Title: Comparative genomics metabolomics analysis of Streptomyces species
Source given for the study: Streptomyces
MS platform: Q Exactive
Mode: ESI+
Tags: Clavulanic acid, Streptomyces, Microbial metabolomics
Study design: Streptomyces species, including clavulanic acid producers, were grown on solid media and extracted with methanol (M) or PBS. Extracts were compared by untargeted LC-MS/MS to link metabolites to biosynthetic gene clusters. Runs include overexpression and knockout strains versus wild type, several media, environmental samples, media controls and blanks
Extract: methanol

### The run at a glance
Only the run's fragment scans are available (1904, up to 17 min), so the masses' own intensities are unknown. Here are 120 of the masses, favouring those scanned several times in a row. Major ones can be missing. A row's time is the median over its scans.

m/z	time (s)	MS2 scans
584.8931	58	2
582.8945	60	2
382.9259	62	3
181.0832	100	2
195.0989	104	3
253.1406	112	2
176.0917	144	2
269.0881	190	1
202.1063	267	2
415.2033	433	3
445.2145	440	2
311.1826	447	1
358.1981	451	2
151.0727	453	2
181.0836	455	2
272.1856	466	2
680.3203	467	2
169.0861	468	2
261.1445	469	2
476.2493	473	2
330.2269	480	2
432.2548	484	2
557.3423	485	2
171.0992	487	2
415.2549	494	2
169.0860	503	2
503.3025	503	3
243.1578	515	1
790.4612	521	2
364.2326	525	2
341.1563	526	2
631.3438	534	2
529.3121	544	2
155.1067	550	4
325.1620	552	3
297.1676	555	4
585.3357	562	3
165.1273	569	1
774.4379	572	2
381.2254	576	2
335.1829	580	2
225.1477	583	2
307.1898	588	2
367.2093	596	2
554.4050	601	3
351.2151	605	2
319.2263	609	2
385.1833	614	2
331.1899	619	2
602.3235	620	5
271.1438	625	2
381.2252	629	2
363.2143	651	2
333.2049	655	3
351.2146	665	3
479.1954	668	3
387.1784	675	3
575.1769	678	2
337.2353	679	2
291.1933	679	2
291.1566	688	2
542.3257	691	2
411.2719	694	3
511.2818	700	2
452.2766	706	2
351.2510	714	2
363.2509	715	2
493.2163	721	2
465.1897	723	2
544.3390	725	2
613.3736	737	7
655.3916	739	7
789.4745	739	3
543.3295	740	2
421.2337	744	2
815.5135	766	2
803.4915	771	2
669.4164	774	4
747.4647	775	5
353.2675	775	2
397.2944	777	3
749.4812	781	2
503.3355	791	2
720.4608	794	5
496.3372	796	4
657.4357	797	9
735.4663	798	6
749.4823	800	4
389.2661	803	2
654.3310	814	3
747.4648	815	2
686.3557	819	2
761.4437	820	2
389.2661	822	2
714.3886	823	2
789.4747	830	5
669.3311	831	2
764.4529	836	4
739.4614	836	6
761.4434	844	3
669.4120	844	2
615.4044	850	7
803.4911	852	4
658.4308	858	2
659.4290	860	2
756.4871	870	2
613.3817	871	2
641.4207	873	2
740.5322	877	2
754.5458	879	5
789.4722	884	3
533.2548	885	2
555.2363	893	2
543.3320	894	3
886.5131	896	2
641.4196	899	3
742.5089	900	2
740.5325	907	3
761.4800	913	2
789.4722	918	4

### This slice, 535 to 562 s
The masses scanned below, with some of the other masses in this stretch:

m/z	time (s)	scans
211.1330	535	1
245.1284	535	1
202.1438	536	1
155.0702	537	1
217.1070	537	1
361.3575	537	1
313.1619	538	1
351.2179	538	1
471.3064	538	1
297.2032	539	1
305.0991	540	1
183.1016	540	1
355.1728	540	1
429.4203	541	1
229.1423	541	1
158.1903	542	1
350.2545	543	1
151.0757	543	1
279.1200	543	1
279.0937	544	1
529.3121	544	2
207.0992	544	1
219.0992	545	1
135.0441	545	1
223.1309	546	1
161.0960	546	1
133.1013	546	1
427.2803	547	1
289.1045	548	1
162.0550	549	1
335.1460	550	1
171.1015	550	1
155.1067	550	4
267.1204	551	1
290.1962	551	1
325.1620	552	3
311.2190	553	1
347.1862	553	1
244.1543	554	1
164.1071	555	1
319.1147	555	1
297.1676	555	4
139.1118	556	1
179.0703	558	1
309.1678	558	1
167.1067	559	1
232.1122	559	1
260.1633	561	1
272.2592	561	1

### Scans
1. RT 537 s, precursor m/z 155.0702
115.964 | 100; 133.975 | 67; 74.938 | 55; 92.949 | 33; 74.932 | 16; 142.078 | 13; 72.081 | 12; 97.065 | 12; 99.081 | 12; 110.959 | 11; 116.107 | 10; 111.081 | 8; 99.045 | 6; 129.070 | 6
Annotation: Likely formula C8H10O3 ([M+H]+, ion C8H11O3+). Some main peaks are unassigned, so the spectrum may be mixed.

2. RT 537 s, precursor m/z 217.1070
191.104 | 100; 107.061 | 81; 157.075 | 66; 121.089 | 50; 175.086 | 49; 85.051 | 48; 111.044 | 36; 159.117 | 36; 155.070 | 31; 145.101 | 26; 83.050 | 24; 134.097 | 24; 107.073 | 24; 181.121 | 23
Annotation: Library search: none. No formula scored well. By mass alone: 155.070 C8H11O3+, 134.097 C9H12N+, 111.044 C6H7O2+, 107.061 C6H7N2+, 83.050 C5H7O+.

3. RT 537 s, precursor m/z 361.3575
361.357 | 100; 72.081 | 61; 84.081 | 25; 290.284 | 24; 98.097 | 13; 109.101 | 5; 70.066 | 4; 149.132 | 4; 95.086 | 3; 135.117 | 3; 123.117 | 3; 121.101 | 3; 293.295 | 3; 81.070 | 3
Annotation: Likely formula C24H44N2 ([M+H]+, ion C24H45N2+). Confidence 0.94.

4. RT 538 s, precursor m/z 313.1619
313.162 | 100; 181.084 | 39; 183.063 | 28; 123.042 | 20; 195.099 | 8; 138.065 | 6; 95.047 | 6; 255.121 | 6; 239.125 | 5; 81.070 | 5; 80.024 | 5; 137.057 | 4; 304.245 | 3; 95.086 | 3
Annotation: Likely formula C14H26O6 ([M+Na]+, ion C14H26NaO6+). Confidence 0.85.

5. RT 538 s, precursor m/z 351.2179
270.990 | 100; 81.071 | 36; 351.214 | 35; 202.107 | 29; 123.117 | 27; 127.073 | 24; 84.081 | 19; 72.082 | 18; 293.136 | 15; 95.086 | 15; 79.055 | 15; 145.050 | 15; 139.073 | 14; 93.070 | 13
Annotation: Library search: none. No formula scored well. By mass alone: 123.117 C9H15+, 95.086 C7H11+, 84.081 C5H10N+, 81.071 C6H9+, 79.055 C6H7+.

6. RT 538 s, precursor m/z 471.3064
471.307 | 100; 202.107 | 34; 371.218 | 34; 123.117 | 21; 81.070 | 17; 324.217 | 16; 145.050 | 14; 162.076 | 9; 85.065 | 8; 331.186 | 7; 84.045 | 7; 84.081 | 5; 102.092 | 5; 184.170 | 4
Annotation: Best ion formula, uncertain: C24H43N2O7+. Confidence 0.78.

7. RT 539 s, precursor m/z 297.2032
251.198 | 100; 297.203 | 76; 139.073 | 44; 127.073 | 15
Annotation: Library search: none. No formula scored well. Precursor loses CH2O2 to 251.198.

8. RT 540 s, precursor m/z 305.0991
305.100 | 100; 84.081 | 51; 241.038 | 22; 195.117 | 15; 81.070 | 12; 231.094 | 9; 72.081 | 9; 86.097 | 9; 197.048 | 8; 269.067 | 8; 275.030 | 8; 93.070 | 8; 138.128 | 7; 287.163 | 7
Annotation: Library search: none. No formula scored well. By mass alone: 93.070 C7H9+, 86.097 C5H12N+, 84.081 C5H10N+, 81.070 C6H9+, 72.081 C4H10N+.

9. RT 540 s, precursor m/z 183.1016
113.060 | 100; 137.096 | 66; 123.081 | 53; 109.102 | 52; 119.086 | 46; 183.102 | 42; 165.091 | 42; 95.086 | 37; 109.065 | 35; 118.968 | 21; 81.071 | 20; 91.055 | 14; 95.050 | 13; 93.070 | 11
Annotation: Likely formula C10H14O3 ([M+H]+, ion C10H15O3+). This scan alone may not settle the call. Confidence 0.78.

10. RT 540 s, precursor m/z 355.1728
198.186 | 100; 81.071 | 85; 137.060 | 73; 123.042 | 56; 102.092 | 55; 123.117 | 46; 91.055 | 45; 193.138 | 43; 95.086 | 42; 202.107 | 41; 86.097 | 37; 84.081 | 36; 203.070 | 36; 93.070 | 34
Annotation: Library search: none. No formula scored well. By mass alone: 123.117 C9H15+, 102.092 C5H12NO+, 95.086 C7H11+, 91.055 C7H7+, 81.071 C6H9+.

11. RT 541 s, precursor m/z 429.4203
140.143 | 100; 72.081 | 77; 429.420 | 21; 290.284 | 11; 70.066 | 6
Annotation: Ion formula C29H53N2+; adduct and structure open. Confidence 0.97.

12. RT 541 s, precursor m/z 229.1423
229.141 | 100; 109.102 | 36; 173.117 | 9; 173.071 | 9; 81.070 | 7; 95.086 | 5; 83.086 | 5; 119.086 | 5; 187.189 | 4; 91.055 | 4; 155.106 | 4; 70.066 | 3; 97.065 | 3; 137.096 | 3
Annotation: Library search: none. Formula candidates: C11H18N4Na+, score 0.09. By mass alone: 173.117 C9H17O3+, 109.102 C8H13+, 95.086 C7H11+, 83.086 C6H11+, 81.070 C6H9+.

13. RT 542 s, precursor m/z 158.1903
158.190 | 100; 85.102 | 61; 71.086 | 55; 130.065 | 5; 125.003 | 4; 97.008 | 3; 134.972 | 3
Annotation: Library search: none. Formula candidates: C10H24N+, score 0.88. Top candidate: [M+H]+ of C10H23N. By mass alone: 85.102 C6H13+, 71.086 C5H11+.

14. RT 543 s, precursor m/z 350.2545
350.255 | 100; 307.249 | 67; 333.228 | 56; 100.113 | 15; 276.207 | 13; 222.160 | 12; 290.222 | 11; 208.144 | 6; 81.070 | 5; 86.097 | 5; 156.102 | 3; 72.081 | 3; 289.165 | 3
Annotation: Best ion formula, uncertain: C18H32N5O2+. Confidence 0.70.

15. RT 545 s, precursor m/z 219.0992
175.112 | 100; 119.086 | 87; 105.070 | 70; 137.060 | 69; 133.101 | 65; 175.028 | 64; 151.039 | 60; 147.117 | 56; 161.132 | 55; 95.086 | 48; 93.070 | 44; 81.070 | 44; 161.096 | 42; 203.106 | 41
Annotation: Ion formula C11H16NaO3+; adduct and structure open. Another ion of the same compound would help confirm this. Confidence 0.98.

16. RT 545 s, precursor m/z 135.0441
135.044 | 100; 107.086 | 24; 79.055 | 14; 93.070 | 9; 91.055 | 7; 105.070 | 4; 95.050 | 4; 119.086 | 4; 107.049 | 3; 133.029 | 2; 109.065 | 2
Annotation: Ion formula C8H7O2+; adduct and structure open.

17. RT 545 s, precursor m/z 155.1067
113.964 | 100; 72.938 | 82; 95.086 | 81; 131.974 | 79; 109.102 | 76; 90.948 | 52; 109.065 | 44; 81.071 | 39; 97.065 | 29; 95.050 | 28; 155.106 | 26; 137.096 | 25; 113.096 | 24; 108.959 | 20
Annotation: Likely formula C9H14O2 ([M+H]+, ion C9H15O2+). Confidence 0.73.

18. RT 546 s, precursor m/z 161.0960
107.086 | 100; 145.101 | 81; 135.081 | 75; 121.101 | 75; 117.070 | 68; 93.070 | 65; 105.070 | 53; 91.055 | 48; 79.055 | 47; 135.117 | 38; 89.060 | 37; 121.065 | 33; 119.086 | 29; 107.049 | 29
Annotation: Ion formula C11H13O+; adduct and structure open. May be an in-source fragment. Confidence 1.00.

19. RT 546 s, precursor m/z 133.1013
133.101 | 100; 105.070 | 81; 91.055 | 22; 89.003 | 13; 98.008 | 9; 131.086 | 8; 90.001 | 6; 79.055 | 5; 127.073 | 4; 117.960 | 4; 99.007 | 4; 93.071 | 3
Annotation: Ion formula C10H13+; adduct and structure open. Confidence 1.00.

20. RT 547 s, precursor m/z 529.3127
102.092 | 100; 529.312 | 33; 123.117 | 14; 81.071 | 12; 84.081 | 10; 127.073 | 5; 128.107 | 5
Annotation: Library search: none. No formula scored well. By mass alone: 123.117 C9H15+, 102.092 C5H12NO+, 84.081 C5H10N+, 81.071 C6H9+.

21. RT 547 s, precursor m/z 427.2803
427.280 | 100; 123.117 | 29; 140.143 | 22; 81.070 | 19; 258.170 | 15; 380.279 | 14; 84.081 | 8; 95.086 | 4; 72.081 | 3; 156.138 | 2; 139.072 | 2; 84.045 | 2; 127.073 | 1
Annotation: Best ion formula, uncertain: C22H39N2O6+. Confidence 0.68.

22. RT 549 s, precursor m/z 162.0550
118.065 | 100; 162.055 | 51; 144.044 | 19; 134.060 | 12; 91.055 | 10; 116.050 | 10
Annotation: Neutral formula C9H7NO2 ([M+H]+); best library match Indole-3-carboxylic acid, SMILES c12ccccc1c(C(=O)O)c[nH]2.

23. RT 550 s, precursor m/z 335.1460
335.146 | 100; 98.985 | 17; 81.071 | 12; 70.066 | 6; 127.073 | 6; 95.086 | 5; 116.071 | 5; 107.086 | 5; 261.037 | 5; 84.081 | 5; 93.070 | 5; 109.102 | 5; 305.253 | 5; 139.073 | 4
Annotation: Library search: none. No formula scored well. By mass alone: 116.071 C5H10NO2+, 107.086 C8H11+, 95.086 C7H11+, 84.081 C5H10N+, 81.071 C6H9+.

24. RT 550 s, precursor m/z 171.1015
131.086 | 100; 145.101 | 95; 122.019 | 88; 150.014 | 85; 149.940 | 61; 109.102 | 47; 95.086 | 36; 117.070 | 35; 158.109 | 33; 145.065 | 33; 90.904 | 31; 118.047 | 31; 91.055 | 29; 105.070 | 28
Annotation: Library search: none. No formula scored well. Precursor loses 3 H2O to 117.070. By mass alone: 109.102 C8H13+, 105.070 C8H9+, 95.086 C7H11+.

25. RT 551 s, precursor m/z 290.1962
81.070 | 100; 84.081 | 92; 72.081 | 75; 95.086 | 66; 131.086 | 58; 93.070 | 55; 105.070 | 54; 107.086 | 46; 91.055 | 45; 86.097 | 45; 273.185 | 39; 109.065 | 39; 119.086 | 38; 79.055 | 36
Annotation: Best ion formula, uncertain: C14H28NO5+. Confidence 0.62.

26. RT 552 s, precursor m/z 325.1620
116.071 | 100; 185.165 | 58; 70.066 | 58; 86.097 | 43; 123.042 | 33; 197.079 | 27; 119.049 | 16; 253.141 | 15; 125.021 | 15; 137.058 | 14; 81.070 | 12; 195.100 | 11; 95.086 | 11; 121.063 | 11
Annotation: Best ion formula, uncertain: C13H21N6O4+. Confidence 0.57.

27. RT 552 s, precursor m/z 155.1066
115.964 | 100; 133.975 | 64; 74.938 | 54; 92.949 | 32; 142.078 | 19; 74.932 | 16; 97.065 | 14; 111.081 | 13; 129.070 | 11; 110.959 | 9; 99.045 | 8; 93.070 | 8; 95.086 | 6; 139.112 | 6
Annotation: Likely formula C9H14O2 ([M+H]+, ion C9H15O2+). Some main peaks are unassigned, so the spectrum may be mixed.

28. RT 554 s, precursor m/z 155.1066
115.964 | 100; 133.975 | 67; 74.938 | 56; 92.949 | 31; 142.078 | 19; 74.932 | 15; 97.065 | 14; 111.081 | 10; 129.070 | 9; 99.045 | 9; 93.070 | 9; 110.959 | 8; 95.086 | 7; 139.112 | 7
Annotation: Likely formula C9H14O2 ([M+H]+, ion C9H15O2+). Some main peaks are unassigned, so the spectrum may be mixed.

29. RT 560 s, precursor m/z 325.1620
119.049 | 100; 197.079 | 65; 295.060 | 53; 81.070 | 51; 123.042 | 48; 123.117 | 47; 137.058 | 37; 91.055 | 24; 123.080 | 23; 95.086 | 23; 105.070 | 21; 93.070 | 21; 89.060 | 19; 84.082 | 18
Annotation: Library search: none. No formula scored well. By mass alone: 123.117 C9H15+, 123.080 C8H11O+, 95.086 C7H11+, 91.055 C7H7+, 81.070 C6H9+.

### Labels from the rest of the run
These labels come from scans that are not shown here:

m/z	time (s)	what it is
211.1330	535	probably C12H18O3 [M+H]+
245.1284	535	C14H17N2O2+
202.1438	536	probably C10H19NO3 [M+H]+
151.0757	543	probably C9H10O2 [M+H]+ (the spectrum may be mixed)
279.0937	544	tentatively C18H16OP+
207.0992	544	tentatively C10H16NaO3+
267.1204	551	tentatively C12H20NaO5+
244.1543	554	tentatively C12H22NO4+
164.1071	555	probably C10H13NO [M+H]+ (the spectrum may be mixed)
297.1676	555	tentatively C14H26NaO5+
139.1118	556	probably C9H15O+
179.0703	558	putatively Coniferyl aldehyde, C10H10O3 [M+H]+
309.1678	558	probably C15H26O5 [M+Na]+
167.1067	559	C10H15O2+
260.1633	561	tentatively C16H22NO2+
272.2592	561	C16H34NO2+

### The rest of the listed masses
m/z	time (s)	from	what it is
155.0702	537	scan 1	probably C8H10O3 [M+H]+ (the spectrum may be mixed)
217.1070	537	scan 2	unlabelled
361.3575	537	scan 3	probably C24H44N2 [M+H]+
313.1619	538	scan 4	probably C14H26O6 [M+Na]+
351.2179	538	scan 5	unlabelled
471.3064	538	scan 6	tentatively C24H43N2O7+
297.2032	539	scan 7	unlabelled
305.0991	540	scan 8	unlabelled
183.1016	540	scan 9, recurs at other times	probably C10H14O3 [M+H]+ (perhaps background, or a peak's tail)
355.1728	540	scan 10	unlabelled
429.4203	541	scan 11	C29H53N2+
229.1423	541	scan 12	unlabelled
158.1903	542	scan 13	unlabelled
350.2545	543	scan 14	tentatively C18H32N5O2+
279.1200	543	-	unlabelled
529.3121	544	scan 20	unlabelled
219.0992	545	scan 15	probably C11H16NaO3+
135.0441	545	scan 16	probably C8H7O2+
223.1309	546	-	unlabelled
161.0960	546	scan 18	C11H13O+
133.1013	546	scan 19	C10H13+
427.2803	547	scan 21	tentatively C22H39N2O6+
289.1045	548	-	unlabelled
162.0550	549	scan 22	putatively Indole-3-carboxylic acid, C9H7NO2 [M+H]+
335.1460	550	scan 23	unlabelled
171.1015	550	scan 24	unlabelled
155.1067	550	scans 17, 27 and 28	probably C9H14O2 [M+H]+
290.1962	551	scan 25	tentatively C14H28NO5+
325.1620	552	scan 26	tentatively C13H21N6O4+
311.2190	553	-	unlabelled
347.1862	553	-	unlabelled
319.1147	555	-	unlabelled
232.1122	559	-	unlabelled